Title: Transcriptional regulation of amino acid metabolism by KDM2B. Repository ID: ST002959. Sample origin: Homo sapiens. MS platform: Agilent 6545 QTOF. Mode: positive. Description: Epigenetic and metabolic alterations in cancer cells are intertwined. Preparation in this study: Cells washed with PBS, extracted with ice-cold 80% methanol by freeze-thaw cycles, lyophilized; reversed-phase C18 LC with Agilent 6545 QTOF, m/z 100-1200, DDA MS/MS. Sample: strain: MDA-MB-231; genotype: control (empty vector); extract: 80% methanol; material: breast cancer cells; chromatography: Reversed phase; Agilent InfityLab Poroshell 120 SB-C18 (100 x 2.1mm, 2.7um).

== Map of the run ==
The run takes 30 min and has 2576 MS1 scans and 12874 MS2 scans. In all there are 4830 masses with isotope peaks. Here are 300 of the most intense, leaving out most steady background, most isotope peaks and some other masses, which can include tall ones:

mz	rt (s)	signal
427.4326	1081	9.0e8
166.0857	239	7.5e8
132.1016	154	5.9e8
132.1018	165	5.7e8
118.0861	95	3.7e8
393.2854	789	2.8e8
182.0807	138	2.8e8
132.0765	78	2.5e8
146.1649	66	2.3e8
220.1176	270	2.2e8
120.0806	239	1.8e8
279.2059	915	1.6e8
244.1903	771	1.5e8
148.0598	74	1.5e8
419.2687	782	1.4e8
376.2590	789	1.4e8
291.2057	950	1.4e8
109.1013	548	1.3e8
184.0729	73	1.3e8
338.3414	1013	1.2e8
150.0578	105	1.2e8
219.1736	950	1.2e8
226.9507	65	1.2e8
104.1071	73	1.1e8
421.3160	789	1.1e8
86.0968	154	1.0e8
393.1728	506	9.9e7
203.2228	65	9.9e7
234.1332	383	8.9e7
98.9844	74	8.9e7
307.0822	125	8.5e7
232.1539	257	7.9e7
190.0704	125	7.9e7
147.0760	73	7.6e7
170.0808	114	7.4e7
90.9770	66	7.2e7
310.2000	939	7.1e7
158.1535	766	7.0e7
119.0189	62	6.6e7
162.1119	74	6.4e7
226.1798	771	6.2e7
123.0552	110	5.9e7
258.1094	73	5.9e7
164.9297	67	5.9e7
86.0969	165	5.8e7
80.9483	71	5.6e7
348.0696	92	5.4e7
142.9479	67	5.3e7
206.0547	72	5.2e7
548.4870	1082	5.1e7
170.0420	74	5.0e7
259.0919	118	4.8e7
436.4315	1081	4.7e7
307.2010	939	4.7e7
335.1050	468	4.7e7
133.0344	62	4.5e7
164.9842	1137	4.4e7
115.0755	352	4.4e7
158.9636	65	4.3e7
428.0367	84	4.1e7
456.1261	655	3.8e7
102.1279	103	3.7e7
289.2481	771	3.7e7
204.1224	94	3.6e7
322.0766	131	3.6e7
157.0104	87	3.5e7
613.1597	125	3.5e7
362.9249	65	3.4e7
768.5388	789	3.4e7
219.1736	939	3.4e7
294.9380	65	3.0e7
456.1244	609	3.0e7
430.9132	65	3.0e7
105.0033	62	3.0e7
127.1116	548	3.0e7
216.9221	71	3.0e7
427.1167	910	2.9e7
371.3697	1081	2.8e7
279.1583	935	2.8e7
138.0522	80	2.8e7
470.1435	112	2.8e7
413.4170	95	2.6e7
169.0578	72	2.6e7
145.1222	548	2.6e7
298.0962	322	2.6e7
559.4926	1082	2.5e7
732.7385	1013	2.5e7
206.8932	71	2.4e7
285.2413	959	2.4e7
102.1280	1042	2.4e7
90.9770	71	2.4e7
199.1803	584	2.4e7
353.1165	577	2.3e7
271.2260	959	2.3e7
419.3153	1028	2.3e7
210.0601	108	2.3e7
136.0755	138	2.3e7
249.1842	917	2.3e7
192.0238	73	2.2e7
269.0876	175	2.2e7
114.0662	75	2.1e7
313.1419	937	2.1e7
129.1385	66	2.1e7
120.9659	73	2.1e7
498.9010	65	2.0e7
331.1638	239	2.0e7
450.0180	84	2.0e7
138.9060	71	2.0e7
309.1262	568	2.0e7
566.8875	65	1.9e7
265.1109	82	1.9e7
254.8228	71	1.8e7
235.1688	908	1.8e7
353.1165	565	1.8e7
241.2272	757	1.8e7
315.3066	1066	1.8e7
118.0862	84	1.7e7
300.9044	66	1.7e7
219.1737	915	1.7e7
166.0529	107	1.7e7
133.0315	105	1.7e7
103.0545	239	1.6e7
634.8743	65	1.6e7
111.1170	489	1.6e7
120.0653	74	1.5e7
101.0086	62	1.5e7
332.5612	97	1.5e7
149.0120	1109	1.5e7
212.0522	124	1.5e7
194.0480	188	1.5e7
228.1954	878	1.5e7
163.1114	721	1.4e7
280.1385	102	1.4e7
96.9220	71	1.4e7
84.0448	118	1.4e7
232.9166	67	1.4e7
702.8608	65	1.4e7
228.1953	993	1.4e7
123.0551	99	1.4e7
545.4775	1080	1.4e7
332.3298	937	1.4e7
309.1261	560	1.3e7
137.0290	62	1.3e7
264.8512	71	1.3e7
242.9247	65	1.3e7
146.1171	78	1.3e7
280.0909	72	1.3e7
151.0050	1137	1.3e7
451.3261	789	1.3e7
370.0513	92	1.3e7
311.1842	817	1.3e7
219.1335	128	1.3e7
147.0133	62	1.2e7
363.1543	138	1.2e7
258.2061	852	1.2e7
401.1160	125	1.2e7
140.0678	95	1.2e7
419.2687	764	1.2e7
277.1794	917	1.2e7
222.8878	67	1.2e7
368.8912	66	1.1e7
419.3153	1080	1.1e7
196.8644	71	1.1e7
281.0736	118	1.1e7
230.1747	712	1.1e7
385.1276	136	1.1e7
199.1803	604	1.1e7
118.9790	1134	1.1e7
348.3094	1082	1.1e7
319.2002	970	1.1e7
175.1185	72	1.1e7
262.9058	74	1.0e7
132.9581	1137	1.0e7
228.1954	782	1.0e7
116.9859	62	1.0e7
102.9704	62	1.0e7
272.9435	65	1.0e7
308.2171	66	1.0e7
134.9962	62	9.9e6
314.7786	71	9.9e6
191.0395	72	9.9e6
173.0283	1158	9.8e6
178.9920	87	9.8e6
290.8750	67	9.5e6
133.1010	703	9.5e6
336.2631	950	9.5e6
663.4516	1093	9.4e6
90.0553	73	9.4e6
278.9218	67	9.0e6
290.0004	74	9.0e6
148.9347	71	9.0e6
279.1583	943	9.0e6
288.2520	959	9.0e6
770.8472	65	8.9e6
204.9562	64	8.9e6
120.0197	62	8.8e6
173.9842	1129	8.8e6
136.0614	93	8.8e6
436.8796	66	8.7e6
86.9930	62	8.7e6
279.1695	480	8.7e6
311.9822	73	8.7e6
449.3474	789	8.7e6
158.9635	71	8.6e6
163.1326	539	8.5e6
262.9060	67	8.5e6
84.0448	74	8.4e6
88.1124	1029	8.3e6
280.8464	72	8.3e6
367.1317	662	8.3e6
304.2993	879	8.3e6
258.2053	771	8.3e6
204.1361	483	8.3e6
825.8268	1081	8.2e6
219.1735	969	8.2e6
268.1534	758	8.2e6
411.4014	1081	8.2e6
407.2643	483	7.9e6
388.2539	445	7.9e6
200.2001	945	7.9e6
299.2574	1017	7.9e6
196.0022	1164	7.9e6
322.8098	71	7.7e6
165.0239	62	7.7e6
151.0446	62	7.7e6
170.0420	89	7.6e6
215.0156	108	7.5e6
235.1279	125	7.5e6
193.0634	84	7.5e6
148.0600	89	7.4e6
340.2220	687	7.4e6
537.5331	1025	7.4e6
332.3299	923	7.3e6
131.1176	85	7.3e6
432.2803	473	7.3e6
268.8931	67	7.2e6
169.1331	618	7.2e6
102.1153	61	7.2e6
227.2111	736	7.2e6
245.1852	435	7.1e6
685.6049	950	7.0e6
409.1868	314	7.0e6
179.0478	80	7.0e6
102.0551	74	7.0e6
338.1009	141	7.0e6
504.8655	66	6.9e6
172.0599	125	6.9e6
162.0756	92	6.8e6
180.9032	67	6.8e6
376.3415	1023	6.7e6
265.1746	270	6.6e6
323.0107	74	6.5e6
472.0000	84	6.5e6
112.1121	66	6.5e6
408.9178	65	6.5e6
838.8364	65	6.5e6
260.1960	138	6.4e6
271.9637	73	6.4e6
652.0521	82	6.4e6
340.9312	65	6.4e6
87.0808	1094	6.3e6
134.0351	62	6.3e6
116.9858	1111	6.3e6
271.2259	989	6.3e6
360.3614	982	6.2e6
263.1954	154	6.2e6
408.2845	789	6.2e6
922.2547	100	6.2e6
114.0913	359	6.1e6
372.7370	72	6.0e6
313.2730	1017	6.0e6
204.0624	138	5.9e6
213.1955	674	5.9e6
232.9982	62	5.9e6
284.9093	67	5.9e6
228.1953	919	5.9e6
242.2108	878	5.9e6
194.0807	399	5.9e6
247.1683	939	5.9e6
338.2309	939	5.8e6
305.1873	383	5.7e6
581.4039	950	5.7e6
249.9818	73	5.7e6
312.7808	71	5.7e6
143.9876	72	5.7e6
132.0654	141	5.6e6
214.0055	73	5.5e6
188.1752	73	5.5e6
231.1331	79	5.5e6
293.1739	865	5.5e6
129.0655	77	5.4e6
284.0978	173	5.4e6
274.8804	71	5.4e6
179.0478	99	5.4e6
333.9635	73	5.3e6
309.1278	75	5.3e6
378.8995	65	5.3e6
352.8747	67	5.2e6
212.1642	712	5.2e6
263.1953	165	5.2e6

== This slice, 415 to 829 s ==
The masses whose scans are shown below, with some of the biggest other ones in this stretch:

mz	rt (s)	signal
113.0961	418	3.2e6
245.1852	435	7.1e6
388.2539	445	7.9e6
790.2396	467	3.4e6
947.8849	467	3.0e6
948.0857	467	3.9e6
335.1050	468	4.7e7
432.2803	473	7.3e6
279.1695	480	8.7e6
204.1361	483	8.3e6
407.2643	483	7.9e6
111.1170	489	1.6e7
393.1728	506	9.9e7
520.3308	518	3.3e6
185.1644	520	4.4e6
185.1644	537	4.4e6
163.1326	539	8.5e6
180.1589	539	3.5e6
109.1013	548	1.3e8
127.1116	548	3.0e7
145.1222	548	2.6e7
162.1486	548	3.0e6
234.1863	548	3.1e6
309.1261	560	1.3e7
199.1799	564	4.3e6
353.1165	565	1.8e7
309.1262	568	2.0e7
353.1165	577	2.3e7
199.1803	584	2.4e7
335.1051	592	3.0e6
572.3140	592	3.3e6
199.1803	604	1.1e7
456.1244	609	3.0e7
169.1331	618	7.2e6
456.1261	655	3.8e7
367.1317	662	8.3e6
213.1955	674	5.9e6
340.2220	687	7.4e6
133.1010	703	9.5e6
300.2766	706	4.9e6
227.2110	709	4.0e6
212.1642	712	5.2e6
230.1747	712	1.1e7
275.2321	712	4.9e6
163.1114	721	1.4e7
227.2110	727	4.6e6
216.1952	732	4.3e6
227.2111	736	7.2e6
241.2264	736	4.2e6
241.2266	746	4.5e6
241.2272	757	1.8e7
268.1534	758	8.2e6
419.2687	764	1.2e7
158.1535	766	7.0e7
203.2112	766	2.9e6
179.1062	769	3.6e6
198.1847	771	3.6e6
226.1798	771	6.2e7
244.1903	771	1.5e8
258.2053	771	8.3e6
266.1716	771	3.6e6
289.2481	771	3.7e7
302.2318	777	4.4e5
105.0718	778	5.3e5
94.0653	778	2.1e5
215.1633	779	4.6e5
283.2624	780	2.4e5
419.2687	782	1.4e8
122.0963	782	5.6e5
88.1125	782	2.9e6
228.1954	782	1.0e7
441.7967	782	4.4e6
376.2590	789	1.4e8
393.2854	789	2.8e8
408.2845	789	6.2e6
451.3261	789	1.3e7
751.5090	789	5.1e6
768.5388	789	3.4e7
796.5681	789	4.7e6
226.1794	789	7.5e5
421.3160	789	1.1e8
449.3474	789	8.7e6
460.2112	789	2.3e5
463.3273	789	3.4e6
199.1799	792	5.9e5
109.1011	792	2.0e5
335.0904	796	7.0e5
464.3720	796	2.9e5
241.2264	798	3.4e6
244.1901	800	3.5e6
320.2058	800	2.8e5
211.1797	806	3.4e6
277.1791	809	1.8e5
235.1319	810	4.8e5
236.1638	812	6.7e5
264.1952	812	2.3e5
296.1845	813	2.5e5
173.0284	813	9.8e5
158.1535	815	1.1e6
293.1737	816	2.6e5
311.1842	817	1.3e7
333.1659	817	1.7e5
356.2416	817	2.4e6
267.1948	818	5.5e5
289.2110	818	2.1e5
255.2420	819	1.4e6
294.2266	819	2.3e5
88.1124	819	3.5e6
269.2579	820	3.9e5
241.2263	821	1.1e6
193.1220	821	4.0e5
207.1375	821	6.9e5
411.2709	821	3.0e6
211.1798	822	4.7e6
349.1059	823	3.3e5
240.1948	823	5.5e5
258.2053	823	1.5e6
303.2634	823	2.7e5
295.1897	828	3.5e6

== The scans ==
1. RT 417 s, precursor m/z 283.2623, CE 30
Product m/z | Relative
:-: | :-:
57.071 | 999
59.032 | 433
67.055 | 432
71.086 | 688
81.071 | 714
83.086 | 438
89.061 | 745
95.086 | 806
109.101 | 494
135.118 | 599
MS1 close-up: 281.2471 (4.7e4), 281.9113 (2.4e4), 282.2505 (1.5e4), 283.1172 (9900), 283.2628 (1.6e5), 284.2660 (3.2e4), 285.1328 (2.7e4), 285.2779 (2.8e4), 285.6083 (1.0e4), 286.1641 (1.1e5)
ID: The ion is C18H35O2+. (p = 1.00).
Fragment ions: 135.118 C10H15+; 109.101 C8H13+; 95.086 C7H11+; 83.086 C6H11+; 81.071 C6H9+; 71.086 C5H11+; 67.055 C5H7+; 57.071 C4H9+

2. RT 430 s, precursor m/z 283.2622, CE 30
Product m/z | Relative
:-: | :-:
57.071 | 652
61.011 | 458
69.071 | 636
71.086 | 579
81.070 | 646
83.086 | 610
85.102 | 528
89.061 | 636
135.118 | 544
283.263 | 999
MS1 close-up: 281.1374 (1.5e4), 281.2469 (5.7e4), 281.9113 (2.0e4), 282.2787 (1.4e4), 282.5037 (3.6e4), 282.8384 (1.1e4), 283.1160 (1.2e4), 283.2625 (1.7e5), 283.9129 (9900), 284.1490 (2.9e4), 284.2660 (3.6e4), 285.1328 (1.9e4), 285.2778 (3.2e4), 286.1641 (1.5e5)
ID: Ion C18H35O2+, likely [M+H]+ of C18H34O2; structure open. (p = 0.91). Class: Fatty Acyls.
Fragment ions: 283.263 precursor; 135.118 C10H15+; 85.102 C6H13+; 83.086 C6H11+; 81.070 C6H9+; 71.086 C5H11+; 69.071 C5H9+; 57.071 C4H9+

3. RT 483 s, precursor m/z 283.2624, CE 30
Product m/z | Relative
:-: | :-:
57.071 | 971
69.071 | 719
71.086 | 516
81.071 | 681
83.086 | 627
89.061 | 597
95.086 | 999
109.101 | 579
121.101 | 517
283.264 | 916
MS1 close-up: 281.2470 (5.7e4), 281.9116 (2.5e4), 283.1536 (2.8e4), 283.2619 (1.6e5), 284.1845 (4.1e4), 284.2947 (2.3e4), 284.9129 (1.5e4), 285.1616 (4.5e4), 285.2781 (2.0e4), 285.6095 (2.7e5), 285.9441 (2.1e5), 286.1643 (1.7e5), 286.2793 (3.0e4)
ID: The ion is C18H35O2+. (p = 1.00). Class: Fatty Acyls.
Fragment ions: 283.264 precursor; 121.101 C9H13+; 109.101 C8H13+; 95.086 C7H11+; 83.086 C6H11+; 81.071 C6H9+; 71.086 C5H11+; 69.071 C5H9+; 57.071 C4H9+

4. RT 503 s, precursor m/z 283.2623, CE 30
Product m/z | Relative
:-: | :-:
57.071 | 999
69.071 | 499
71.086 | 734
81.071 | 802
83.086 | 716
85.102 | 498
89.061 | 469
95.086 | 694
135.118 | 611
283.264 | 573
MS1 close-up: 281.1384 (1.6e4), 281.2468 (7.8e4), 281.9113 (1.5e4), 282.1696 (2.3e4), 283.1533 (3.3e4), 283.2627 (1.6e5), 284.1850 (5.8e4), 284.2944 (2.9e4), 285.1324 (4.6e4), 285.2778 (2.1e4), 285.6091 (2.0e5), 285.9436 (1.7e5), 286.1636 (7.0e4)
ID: The ion is C18H35O2+. (p = 1.00). Class: Fatty Acyls.
Fragment ions: 283.264 precursor; 135.118 C10H15+; 95.086 C7H11+; 85.102 C6H13+; 83.086 C6H11+; 81.071 C6H9+; 71.086 C5H11+; 69.071 C5H9+; 57.071 C4H9+

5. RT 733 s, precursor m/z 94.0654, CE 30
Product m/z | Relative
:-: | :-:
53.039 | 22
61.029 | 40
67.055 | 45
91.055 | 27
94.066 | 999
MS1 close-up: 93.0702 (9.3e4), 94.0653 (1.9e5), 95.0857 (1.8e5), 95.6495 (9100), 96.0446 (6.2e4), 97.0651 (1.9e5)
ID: Ion formula probably C6H8N+.

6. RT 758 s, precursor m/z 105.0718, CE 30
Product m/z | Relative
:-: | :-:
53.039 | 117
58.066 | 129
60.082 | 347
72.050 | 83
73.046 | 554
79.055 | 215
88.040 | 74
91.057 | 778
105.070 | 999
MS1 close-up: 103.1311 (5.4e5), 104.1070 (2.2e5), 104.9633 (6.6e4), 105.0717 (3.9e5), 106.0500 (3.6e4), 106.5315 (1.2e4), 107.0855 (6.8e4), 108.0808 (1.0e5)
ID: Neutral losses: CH4O to 73.046. Low-mass fragments fit 79.055 C6H7+.

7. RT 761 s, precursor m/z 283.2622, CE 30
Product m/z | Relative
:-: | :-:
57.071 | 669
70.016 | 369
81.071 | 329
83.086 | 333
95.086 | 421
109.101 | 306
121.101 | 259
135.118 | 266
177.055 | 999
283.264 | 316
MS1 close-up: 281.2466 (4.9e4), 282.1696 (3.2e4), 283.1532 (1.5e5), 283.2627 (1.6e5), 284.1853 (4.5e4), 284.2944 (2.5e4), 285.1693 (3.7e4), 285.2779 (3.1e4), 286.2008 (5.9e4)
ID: Ion C18H35O2+, likely [M+H]+ of C18H34O2; structure open. (p = 0.84). Class: Fatty Acyls.
Fragment ions: 283.264 precursor; 135.118 C10H15+; 121.101 C9H13+; 109.101 C8H13+; 95.086 C7H11+; 83.086 C6H11+; 81.071 C6H9+; 57.071 C4H9+

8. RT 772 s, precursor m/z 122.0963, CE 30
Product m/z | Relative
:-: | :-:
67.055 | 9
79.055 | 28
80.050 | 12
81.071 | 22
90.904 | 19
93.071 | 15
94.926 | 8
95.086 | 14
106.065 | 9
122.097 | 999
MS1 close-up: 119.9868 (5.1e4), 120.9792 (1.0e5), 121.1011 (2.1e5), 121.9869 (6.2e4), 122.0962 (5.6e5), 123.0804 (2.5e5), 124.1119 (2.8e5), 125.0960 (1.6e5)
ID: The ion is C8H12N+. (p = 0.99).
Fragment ions: 122.097 precursor; 106.065 C7H8N+ (loss of CH4); 95.086 C7H11+ (loss of HCN); 93.071 C7H9+ (loss of CH3N); 81.071 C6H9+ (loss of C2H3N); 80.050 C5H6N+ (loss of C3H6); 79.055 C6H7+ (loss of C2H5N); 67.055 C5H7+ (loss of C3H5N)

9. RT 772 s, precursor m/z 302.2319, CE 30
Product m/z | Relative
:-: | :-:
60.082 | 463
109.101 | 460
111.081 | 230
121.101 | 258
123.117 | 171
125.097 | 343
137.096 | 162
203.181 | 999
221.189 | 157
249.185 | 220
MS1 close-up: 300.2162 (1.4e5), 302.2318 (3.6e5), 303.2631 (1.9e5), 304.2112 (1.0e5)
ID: The ion is C16H32NO4+. (p = 1.00).
Fragment ions: 249.185 C16H25O2+ (loss of 2 H2O + NH3); 203.181 C15H23+; 137.096 C9H13O+; 125.097 C8H13O+; 123.117 C9H15+; 121.101 C9H13+; 111.081 C7H11O+; 109.101 C8H13+

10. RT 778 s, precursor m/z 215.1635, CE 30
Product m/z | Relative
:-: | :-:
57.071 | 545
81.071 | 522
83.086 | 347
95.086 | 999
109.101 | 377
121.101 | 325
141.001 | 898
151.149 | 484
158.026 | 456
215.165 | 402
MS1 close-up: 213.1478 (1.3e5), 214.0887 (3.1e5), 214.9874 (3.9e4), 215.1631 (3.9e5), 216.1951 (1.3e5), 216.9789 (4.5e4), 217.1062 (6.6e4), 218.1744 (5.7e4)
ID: Ion C12H23O3+, likely [M+H]+ of C12H22O3; structure open. (p = 0.98).
Fragment ions: 215.165 precursor; 151.149 C11H19+ (loss of CH2O2 + H2O); 121.101 C9H13+; 109.101 C8H13+; 95.086 C7H11+; 83.086 C6H11+; 81.071 C6H9+; 57.071 C4H9+

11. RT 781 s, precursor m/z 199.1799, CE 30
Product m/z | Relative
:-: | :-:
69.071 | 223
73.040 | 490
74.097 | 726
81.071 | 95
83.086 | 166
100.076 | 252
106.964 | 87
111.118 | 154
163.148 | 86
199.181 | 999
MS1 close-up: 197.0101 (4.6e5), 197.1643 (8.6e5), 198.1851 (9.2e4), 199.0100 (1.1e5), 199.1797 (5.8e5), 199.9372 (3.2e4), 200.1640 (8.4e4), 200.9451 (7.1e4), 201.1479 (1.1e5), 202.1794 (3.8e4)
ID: Ion C11H23N2O+, likely [M+H]+ of C11H22N2O; structure open. (p = 0.90).
Ranked candidates for C11H22N2O [M+H]+: 0.10 3-cyclohexyl-1,1-diethylurea, CCN(CC)C(=O)NC1CCCCC1; 0.90 not listed
Fragment ions: 199.181 precursor; 111.118 C8H15+ (loss of C3H8N2O); 100.076 C5H10NO+ (loss of C6H13N); 83.086 C6H11+; 81.071 C6H9+; 74.097 C4H12N+; 73.040 C2H5N2O+; 69.071 C5H9+

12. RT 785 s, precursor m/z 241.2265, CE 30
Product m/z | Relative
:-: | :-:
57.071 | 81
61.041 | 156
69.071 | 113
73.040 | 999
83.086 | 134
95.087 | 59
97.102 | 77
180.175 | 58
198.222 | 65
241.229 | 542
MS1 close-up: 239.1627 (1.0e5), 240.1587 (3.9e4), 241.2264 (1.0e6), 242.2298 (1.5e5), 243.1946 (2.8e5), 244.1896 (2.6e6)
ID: Ion C14H29N2O+, likely [M+H]+ of C14H28N2O; structure open. (p = 0.87).
Ranked candidates for C14H28N2O [M+H]+: 0.08 4-undecylimidazolidin-2-one, CCCCCCCCCCCC1CNC(=O)N1; 0.07 5,5-dipentyl-1,3-diazinan-2-one, CCCCCC1(CCCCC)CNC(=O)NC1; 0.04 4,5,6-tri(propan-2-yl)-1,3-diazepan-2-one, CC(C)C1CNC(=O)NC(C(C)C)C1C(C)C; 0.03 CCCCCC1(CCCCC)CCNC(=O)N1 (in silico); 0.78 not listed
Fragment ions: 241.229 precursor; 198.222 C13H28N+ (loss of HNCO); 180.175 C12H22N+ (loss of C2H7NO); 97.102 C7H13+; 95.087 C7H11+; 83.086 C6H11+; 73.040 C2H5N2O+; 69.071 C5H9+; 57.071 C4H9+

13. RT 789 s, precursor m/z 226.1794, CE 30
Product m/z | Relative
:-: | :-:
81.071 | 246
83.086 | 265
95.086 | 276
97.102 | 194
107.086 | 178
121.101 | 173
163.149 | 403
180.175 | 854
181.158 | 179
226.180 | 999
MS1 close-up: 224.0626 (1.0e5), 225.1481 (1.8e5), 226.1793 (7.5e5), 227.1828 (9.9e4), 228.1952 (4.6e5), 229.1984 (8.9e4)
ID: The ion is C13H24NO2+. (p = 1.00).
Ranked candidates: 0.09 13-amino-13-oxotridecanoic acid, NC(=O)CCCCCCCCCCCC(=O)O as [M+H-H2O]+ (in silico); 0.03 azacyclotetradecane-2,14-dione, O=C1CCCCCCCCCCCC(=O)N1 as [M+H]+; 0.03 12-(methylamino)-12-oxododecanoic acid, CNC(=O)CCCCCCCCCCC(=O)O as [M+H-H2O]+; 0.85 not listed
Fragment ions: 226.180 precursor; 181.158 C12H21O+ (loss of CH3NO); 180.175 C12H22N+ (loss of CH2O2); 163.149 C12H19+ (loss of CH5NO2); 121.101 C9H13+; 107.086 C8H11+; 97.102 C7H13+; 95.086 C7H11+; 83.086 C6H11+; 81.071 C6H9+

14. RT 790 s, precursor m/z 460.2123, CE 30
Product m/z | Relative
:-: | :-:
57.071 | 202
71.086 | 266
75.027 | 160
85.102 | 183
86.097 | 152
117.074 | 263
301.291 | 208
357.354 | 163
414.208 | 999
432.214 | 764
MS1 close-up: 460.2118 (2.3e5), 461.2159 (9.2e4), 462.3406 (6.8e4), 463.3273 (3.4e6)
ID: Low-mass fragments fit 86.097 C5H12N+, 85.102 C6H13+.

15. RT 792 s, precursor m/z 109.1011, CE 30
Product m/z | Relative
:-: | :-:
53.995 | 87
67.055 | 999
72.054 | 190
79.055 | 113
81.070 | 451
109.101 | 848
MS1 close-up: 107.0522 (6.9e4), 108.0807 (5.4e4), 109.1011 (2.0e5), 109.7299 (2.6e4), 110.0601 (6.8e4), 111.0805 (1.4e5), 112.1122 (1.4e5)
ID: The ion is C8H13+. (p = 1.00).
Fragment ions: 109.101 precursor; 81.070 C6H9+ (loss of C2H4); 79.055 C6H7+ (loss of C2H6); 67.055 C5H7+ (loss of C3H6)

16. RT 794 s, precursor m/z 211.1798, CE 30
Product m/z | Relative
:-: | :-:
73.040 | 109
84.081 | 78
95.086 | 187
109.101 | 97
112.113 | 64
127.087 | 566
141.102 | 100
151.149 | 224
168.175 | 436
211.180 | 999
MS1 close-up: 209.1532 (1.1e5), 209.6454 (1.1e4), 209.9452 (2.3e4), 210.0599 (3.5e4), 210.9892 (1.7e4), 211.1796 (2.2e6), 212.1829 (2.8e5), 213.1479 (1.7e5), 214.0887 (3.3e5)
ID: The ion is C12H23N2O+. (p = 0.91).
Fragment ions: 211.180 precursor; 168.175 C11H22N+ (loss of HNCO); 151.149 C11H19+ (loss of CH4N2O); 141.102 C7H13N2O+ (loss of C5H10); 127.087 C6H11N2O+ (loss of C6H12); 112.113 C7H14N+ (loss of C5H9NO); 109.101 C8H13+; 95.086 C7H11+; 84.081 C5H10N+; 73.040 C2H5N2O+

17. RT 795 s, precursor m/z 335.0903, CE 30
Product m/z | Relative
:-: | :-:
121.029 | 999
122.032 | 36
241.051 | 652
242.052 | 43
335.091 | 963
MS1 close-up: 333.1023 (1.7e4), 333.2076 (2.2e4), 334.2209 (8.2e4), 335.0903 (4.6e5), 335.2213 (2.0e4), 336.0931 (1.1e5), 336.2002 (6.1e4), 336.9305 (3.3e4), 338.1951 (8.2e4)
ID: Ion formula probably C20H15O5+. (p = 0.84).
Fragment ions: 335.091 precursor; 241.051 C14H9O4+ (loss of C6H6O); 121.029 C7H5O2+

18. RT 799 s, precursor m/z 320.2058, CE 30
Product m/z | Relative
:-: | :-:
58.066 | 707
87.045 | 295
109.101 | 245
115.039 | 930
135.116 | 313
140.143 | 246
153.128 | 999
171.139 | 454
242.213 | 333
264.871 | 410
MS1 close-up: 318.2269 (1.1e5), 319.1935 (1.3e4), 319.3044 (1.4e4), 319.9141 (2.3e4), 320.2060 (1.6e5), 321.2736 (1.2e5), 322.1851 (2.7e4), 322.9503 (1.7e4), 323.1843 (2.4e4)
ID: The ion is C15H30NO6+. (p = 0.95).
Fragment ions: 242.213 C14H28NO2+ (loss of CH2O4); 171.139 C10H19O2+; 153.128 C10H17O+; 115.039 C5H7O3+; 109.101 C8H13+; 87.045 C4H7O2+

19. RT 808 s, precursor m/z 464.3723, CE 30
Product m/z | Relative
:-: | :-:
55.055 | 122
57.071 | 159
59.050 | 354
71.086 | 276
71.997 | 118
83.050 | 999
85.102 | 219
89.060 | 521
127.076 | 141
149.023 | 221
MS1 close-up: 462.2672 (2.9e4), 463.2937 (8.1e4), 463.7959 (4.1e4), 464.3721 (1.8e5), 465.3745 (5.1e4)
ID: Ion formula probably C28H50NO4+. (p = 0.52).
Fragment ions: 149.023 C8H5O3+; 127.076 C7H11O2+; 85.102 C6H13+; 83.050 C5H7O+; 71.086 C5H11+; 59.050 C3H7O+; 57.071 C4H9+; 55.055 C4H7+

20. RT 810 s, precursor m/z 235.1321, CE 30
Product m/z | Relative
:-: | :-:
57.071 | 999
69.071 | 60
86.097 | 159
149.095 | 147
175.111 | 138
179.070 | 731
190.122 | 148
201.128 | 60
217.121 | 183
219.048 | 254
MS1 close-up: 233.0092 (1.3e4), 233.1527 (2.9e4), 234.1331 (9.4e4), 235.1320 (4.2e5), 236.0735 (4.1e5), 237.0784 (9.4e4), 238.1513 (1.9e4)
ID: Neutral losses: C4H8 to 179.070, C2H4O2 to 175.111. Low-mass fragments fit 86.097 C5H12N+.

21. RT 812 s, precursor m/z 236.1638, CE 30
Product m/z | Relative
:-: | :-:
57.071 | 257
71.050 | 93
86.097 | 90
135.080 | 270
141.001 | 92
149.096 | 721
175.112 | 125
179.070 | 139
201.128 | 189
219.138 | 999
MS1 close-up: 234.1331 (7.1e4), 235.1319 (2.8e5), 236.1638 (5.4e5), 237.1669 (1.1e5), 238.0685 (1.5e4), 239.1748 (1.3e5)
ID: Ion C14H22NO2+, likely [M+NH4]+ of C14H18O2; structure open. (p = 0.96).
Fragment ions: 219.138 C14H19O2+ (loss of NH3); 201.128 C14H17O+ (loss of H2O + NH3); 175.112 C12H15O+ (loss of C2H7NO); 149.096 C10H13O+ (loss of C4H9NO); 135.080 C9H11O+; 71.050 C4H7O+; 57.071 C4H9+

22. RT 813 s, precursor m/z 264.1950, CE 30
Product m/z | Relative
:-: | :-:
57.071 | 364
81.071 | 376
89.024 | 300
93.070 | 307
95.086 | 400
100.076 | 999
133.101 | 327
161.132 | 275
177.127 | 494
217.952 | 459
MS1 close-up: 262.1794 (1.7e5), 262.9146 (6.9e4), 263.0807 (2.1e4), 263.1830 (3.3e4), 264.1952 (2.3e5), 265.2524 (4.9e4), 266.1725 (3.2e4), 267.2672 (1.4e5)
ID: The ion is C16H26NO2+. (p = 0.95).
Ranked candidates for C16H25NO2 [M+H]+: 0.36 Cyclexanone, O=C1CCCC1(CCN1CCOCC1)C1=CCCC1; 0.64 not listed
Fragment ions: 133.101 C10H13+; 100.076 C5H10NO+; 95.086 C7H11+; 93.070 C7H9+; 81.071 C6H9+; 57.071 C4H9+

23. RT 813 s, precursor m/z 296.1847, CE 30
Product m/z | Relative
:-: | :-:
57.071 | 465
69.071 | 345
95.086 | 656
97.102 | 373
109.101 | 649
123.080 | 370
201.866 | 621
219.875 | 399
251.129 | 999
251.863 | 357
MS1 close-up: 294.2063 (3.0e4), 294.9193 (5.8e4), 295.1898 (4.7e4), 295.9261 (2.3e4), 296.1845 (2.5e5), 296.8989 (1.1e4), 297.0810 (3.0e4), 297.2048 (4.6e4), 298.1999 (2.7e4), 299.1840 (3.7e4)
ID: The ion is C16H26NO4+. (p = 0.99).
Fragment ions: 251.129 C14H19O4+ (loss of C2H7N); 123.080 C8H11O+; 109.101 C8H13+; 97.102 C7H13+; 95.086 C7H11+; 69.071 C5H9+; 57.071 C4H9+

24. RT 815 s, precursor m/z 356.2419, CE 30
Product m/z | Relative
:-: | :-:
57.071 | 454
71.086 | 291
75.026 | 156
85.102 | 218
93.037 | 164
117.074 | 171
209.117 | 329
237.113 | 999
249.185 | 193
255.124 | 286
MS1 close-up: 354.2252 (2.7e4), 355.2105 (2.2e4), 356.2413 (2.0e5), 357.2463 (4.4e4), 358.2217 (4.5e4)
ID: Ion formula probably C19H34NO5+.

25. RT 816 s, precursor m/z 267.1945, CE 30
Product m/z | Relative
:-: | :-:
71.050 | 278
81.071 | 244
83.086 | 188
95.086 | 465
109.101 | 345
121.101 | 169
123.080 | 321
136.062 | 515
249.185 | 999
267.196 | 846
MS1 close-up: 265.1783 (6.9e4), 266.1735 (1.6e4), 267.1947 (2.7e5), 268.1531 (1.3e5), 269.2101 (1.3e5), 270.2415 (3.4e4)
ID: The ion is C16H27O3+. (p = 1.00).
Fragment ions: 267.196 precursor; 123.080 C8H11O+; 121.101 C9H13+; 109.101 C8H13+; 95.086 C7H11+; 83.086 C6H11+; 81.071 C6H9+; 71.050 C4H7O+

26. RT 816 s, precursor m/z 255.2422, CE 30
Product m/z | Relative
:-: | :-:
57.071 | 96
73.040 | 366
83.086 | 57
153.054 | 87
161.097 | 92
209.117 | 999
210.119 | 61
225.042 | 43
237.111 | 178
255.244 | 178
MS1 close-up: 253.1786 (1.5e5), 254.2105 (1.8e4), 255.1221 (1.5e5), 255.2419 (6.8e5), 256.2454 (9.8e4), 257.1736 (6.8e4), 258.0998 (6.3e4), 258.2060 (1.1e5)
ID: Ion formula probably C15H31N2O+. This spectrum alone may not be enough to confirm it. Much of the strong signal is not assigned to this ion.

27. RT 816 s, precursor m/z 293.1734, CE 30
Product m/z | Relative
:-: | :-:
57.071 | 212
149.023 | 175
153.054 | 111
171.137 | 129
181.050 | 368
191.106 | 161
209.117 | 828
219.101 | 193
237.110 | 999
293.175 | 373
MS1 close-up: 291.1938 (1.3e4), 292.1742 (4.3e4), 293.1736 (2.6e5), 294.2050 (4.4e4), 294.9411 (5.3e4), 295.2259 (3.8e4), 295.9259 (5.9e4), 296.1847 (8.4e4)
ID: Ion formula probably C17H25O4+. Another ion of the same compound would help confirm this.

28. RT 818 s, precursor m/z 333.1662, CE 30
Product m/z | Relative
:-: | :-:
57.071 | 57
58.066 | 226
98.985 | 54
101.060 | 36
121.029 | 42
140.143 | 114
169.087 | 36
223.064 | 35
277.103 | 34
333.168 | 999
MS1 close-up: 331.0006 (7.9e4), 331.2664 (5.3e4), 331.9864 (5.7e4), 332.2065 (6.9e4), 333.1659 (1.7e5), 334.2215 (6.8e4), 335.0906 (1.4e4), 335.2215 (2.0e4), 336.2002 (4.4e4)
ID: Ion formula probably C17H26NaO5+. Another ion of the same compound would help confirm this.

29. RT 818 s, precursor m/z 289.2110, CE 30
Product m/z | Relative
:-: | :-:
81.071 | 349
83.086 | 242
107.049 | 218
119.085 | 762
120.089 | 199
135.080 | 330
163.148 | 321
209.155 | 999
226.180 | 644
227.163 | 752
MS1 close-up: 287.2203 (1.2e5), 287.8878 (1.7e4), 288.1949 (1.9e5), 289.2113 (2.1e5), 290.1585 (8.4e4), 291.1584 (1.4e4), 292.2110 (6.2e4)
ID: Ion formula probably C14H29N2O4+. Another ion of the same compound would help confirm this. (p = 0.73).
Fragment ions: 226.180 C13H24NO2+ (loss of CH5NO2); 209.155 C13H21O2+; 163.148 C12H19+; 135.080 C9H11O+; 119.085 C9H11+; 107.049 C7H7O+; 83.086 C6H11+; 81.071 C6H9+

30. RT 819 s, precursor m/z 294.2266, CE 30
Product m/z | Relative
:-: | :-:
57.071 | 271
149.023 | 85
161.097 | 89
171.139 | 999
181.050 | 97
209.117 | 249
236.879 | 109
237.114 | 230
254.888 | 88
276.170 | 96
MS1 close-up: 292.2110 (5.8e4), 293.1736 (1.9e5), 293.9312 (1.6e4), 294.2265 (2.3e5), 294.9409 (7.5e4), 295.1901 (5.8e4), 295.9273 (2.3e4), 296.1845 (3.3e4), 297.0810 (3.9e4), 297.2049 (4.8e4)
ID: Ion C14H32NO5+, likely [M+NH4]+ of C14H28O5; structure open. Much of the strong signal is not assigned to this ion.

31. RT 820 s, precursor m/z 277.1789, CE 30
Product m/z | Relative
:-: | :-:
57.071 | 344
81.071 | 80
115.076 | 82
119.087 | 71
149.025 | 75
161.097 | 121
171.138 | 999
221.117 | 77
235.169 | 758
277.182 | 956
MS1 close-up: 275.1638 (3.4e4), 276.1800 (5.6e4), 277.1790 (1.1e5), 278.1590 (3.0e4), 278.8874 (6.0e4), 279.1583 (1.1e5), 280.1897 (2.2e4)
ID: The ion is C17H25O3+. (p = 0.99).
Ranked candidates for C17H24O3 [M+H]+: 0.30 (2,6-ditert-butyl-4-formylphenyl) acetate, CC(=O)Oc1c(C(C)(C)C)cc(C=O)cc1C(C)(C)C; 0.04 3,5-Di-tert-butyl-4-hydroxycinnamic acid, (E)-, CC(C)(C)c1cc(C=CC(=O)O)cc(C(C)(C)C)c1O; 0.03 (2,4-ditert-butyl-6-formylphenyl) acetate, CC(=O)Oc1c(C=O)cc(C(C)(C)C)cc1C(C)(C)C; 0.03 1-(3,5-ditert-butyl-4-hydroxyphenyl)propane-1,2-dione, CC(=O)C(=O)c1cc(C(C)(C)C)c(O)c(C(C)(C)C)c1; 0.60 not listed
Fragment ions: 277.182 precursor; 221.117 C13H17O3+ (loss of C4H8); 171.138 C10H19O2+; 161.097 C11H13O+; 119.087 C9H11+; 115.076 C6H11O2+; 81.071 C6H9+; 57.071 C4H9+

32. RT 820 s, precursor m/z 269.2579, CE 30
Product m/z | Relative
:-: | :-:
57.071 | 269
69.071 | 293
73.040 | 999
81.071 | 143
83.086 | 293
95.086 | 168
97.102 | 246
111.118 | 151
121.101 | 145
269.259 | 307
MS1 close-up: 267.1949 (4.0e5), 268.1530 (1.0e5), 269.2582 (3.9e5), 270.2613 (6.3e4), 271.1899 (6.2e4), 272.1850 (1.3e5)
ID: Ion C16H33N2O+, likely [M+H]+ of C16H32N2O; structure open. (p = 0.78).
Fragment ions: 269.259 precursor; 121.101 C9H13+; 111.118 C8H15+; 97.102 C7H13+; 95.086 C7H11+; 83.086 C6H11+; 81.071 C6H9+; 73.040 C2H5N2O+; 69.071 C5H9+; 57.071 C4H9+

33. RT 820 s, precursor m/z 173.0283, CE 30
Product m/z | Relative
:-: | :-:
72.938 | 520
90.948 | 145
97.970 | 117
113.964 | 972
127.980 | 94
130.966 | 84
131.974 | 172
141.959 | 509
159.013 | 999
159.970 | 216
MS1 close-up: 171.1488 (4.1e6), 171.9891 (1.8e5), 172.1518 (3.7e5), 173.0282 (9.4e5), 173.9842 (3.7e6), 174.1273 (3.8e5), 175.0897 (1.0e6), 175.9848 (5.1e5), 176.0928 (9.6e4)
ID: Likely inorganic or metal-containing ion. (p = 0.80)

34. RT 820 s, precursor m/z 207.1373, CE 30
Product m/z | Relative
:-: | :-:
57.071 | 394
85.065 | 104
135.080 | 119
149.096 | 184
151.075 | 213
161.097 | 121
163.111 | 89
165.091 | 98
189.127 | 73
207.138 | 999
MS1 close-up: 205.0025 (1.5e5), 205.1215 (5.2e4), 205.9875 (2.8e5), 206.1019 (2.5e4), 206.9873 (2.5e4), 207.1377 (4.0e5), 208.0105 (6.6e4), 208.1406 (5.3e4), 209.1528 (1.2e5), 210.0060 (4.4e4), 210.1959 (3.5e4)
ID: Ion C13H19O2+, likely [M+H]+ of C13H18O2; structure open. (p = 0.92).
Fragment ions: 207.138 precursor; 165.091 C10H13O2+ (loss of C3H6); 161.097 C11H13O+ (loss of C2H6O); 151.075 C9H11O2+ (loss of C4H8); 149.096 C10H13O+ (loss of C3H6O); 135.080 C9H11O+ (loss of C4H8O); 85.065 C5H9O+; 57.071 C4H9+

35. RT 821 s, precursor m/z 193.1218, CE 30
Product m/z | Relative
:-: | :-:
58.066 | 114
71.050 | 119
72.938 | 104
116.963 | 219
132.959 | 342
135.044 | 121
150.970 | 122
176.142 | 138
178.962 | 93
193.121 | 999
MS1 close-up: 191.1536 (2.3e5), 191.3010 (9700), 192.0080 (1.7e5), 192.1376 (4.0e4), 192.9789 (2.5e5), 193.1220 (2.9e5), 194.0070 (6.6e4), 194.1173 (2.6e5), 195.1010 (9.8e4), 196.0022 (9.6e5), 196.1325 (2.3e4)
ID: No confident match or formula.

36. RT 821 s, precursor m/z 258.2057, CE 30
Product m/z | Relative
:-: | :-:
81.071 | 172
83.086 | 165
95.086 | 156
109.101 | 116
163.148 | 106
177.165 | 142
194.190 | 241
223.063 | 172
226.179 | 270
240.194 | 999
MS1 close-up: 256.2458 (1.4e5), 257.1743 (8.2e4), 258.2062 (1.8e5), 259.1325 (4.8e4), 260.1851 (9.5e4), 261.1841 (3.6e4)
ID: The ion is C14H28NO3+.

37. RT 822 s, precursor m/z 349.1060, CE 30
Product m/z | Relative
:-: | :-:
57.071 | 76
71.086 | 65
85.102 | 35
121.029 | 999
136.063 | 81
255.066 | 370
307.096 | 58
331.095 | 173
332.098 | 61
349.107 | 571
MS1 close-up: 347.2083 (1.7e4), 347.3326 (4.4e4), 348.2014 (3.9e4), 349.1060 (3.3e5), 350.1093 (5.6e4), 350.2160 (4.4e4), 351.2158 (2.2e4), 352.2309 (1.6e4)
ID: Ion C21H17O5+, likely [M+H]+ of C21H16O5; structure open. (p = 0.90).
Fragment ions: 349.107 precursor; 255.066 C15H11O4+ (loss of C6H6O); 121.029 C7H5O2+

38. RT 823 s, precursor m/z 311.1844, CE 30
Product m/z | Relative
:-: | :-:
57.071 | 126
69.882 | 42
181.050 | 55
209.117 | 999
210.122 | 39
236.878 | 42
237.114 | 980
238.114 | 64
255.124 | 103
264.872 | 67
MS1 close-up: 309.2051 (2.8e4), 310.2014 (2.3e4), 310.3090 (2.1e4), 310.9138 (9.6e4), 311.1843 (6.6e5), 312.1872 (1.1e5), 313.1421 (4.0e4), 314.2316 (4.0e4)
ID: Ion C17H27O5+, likely [M+H]+ of C17H26O5; structure open. (p = 0.81).
Fragment ions: 255.124 C13H19O5+ (loss of C4H8); 237.114 C13H17O4+ (loss of C4H10O); 209.117 C12H17O3+; 181.050 C9H9O4+; 57.071 C4H9+

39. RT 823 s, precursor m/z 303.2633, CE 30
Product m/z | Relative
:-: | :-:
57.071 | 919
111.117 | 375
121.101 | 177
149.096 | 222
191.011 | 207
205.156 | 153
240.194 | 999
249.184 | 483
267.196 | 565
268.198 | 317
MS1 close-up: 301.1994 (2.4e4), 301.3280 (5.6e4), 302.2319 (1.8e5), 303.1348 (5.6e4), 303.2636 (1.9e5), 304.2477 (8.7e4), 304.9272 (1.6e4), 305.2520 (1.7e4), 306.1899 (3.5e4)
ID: Unknown.

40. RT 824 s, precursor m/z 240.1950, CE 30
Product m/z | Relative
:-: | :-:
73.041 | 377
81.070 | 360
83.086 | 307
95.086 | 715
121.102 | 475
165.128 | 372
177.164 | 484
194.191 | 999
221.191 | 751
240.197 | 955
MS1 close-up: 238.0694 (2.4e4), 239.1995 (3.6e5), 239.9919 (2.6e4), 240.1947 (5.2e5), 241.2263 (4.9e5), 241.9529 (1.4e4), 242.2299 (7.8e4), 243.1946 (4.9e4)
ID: The ion is C14H26NO2+. Another ion of the same compound would help confirm this. (p = 0.92).
Fragment ions: 240.197 precursor; 194.191 C13H24N+ (loss of CH2O2); 177.164 C13H21+ (loss of CH5NO2); 165.128 C11H17O+ (loss of C3H9NO); 121.102 C9H13+; 95.086 C7H11+; 83.086 C6H11+; 81.070 C6H9+

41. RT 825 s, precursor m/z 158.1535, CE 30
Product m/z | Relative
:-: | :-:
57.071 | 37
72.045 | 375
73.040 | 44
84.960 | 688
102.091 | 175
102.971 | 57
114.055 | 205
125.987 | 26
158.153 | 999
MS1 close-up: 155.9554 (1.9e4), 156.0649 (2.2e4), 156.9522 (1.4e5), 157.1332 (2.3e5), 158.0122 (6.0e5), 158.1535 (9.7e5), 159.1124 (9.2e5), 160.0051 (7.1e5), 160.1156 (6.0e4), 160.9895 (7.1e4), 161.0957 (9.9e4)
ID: Ion C9H20NO+, likely [M+H]+ of C9H19NO; structure open.

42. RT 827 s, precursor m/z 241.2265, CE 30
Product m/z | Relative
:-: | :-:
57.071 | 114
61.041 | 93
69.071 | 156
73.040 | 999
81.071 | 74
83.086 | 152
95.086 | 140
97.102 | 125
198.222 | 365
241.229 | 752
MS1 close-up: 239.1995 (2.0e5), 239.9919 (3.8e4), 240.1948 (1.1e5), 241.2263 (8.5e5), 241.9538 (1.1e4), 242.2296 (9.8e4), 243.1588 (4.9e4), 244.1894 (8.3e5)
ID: Ion C14H29N2O+, likely [M+H]+ of C14H28N2O; structure open. (p = 0.86).
Ranked candidates for C14H28N2O [M+H]+: 0.08 5,5-dipentyl-1,3-diazinan-2-one, CCCCCC1(CCCCC)CNC(=O)NC1; 0.08 4-undecylimidazolidin-2-one, CCCCCCCCCCCC1CNC(=O)N1; 0.84 not listed
Fragment ions: 241.229 precursor; 198.222 C13H28N+ (loss of HNCO); 97.102 C7H13+; 95.086 C7H11+; 83.086 C6H11+; 81.071 C6H9+; 73.040 C2H5N2O+; 69.071 C5H9+; 57.071 C4H9+

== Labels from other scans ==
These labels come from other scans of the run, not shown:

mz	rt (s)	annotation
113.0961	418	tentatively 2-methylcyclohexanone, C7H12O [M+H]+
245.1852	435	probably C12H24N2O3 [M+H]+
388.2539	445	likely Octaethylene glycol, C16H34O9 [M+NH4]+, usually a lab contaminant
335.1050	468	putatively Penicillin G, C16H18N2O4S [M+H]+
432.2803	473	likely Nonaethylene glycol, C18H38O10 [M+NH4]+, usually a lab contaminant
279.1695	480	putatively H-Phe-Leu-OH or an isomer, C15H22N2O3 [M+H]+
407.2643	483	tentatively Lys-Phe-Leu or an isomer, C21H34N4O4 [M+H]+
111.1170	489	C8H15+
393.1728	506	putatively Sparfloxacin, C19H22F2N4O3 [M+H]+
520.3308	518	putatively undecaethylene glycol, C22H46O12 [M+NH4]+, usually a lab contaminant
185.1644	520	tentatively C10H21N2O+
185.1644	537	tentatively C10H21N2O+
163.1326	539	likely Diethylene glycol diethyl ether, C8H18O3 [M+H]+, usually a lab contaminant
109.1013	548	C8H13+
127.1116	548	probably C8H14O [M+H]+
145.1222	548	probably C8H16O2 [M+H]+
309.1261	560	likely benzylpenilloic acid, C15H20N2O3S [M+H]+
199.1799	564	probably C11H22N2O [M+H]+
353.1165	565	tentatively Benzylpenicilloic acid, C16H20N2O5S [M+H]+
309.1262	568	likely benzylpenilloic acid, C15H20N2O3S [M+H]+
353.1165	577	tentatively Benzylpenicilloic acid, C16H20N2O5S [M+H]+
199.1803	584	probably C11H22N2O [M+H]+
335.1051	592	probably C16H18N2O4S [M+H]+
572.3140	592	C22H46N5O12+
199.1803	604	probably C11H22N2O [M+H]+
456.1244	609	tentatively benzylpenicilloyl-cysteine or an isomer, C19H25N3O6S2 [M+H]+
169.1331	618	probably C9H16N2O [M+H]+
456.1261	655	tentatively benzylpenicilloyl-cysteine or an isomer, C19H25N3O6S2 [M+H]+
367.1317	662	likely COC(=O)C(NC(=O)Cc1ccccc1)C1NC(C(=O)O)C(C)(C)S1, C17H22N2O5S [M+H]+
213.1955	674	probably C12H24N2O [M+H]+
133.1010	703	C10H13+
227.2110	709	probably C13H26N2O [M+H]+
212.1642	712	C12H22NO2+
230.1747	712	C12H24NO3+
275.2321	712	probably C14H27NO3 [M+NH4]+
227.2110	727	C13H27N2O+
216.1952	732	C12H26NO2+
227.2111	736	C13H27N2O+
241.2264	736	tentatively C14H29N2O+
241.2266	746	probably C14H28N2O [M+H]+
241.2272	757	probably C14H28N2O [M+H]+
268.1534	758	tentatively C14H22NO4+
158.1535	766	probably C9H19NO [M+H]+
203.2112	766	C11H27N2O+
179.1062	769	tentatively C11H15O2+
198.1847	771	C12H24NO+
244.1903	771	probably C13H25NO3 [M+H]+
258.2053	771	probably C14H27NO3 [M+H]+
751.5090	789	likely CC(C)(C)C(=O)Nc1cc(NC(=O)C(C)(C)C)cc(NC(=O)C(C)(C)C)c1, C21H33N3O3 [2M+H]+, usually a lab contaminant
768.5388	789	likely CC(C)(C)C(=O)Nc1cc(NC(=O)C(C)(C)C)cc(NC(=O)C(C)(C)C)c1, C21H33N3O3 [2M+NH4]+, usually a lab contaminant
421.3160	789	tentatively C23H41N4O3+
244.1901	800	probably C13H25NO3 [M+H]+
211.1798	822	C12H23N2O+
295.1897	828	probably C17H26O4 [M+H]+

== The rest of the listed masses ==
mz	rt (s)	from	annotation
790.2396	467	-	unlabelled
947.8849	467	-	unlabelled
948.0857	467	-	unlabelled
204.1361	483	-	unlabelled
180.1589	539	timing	probably [M+NH4]+ of the molecule that gives 163.1326 (likely Diethylene glycol diethyl ether), usually a lab contaminant
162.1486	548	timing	probably [M+NH4]+ of the molecule that gives 145.1222 (C8H16O2)
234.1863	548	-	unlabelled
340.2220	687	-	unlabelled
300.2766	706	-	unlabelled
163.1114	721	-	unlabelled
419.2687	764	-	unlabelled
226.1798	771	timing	probably [M+H-H2O]+ of the molecule that gives 244.1903 (C13H25NO3)
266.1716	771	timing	probably [M+Na]+ of the molecule that gives 244.1903 (C13H25NO3)
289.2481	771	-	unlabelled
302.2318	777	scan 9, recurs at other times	C16H32NO4+ (perhaps background, or a peak's tail)
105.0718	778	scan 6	unlabelled
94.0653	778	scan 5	tentatively C6H8N+
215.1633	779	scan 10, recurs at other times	probably C12H22O3 [M+H]+ (perhaps background, or a peak's tail)
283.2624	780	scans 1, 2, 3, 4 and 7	probably C18H34O2 [M+H]+
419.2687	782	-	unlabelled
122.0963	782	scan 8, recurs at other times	C8H12N+ (perhaps background, or a peak's tail)
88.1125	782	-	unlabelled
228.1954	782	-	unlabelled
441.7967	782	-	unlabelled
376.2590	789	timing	probably [M+H]+ of the molecule that gives 768.5388 (C21H33N3O3), usually a lab contaminant
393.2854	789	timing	probably [M+NH4]+ of the molecule that gives 768.5388 (C21H33N3O3), usually a lab contaminant
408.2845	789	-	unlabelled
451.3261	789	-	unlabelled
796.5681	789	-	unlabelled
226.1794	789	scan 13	C13H24NO2+
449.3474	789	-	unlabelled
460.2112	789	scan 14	unlabelled
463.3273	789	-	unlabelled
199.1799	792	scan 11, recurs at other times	probably C11H22N2O [M+H]+ (perhaps background, or a peak's tail)
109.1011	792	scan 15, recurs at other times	C8H13+ (perhaps background, or a peak's tail)
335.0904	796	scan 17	tentatively C20H15O5+
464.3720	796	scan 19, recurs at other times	tentatively C28H50NO4+ (perhaps background, or a peak's tail)
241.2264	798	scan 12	probably C14H28N2O [M+H]+
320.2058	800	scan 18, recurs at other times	C15H30NO6+ (perhaps background, or a peak's tail)
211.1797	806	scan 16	C12H23N2O+
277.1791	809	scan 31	C17H25O3+
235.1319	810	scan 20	unlabelled
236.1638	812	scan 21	probably C14H18O2 [M+NH4]+
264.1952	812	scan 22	C16H26NO2+
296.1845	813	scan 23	C16H26NO4+
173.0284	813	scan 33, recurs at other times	probably an inorganic or metal-containing ion (perhaps background, or a peak's tail)
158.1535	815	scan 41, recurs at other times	probably C9H19NO [M+H]+ (perhaps background, or a peak's tail)
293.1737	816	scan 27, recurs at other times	tentatively C17H25O4+ (perhaps background, or a peak's tail)
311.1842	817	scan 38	probably C17H26O5 [M+H]+
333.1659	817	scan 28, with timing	probably [M+Na]+ of the molecule that gives 311.1842 (C17H26O5)
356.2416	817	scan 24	tentatively C19H34NO5+
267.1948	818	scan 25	C16H27O3+
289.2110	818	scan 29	tentatively C14H29N2O4+
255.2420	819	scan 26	tentatively C15H31N2O+ (the spectrum may be mixed)
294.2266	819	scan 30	probably C14H28O5 [M+NH4]+ (the spectrum may be mixed)
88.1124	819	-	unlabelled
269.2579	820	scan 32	probably C16H32N2O [M+H]+
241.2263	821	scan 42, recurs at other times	probably C14H28N2O [M+H]+ (perhaps background, or a peak's tail)
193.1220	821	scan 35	unlabelled
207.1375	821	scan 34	probably C13H18O2 [M+H]+
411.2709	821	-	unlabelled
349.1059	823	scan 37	probably C21H16O5 [M+H]+
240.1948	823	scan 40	probably C14H26NO2+
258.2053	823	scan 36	probably C14H28NO3+
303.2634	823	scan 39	unlabelled

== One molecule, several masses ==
- At 539 s, 2 masses probably come from one molecule, likely Diethylene glycol diethyl ether (C8H18O3), usually a lab contaminant: 163.1326 [M+H]+ and 180.1589 [M+NH4]+.
- At 548 s, 2 masses probably come from one molecule, C8H16O2: 145.1222 [M+H]+ and 162.1486 [M+NH4]+.
- At 771 s, 3 masses probably come from one molecule, C13H25NO3: 244.1903 [M+H]+, 266.1716 [M+Na]+ and 226.1798 [M+H-H2O]+.
- At 789 s, 3 masses probably come from one molecule, likely CC(C)(C)C(=O)Nc1cc(NC(=O)C(C)(C)C)cc(NC(=O)C(C)(C)C)c1 (C21H33N3O3), usually a lab contaminant: 768.5388 [2M+NH4]+, 376.2590 [M+H]+ and 393.2854 [M+NH4]+.
- At 817 s, 2 masses probably come from one molecule, C17H26O5: 311.1842 [M+H]+ and 333.1659 [M+Na]+.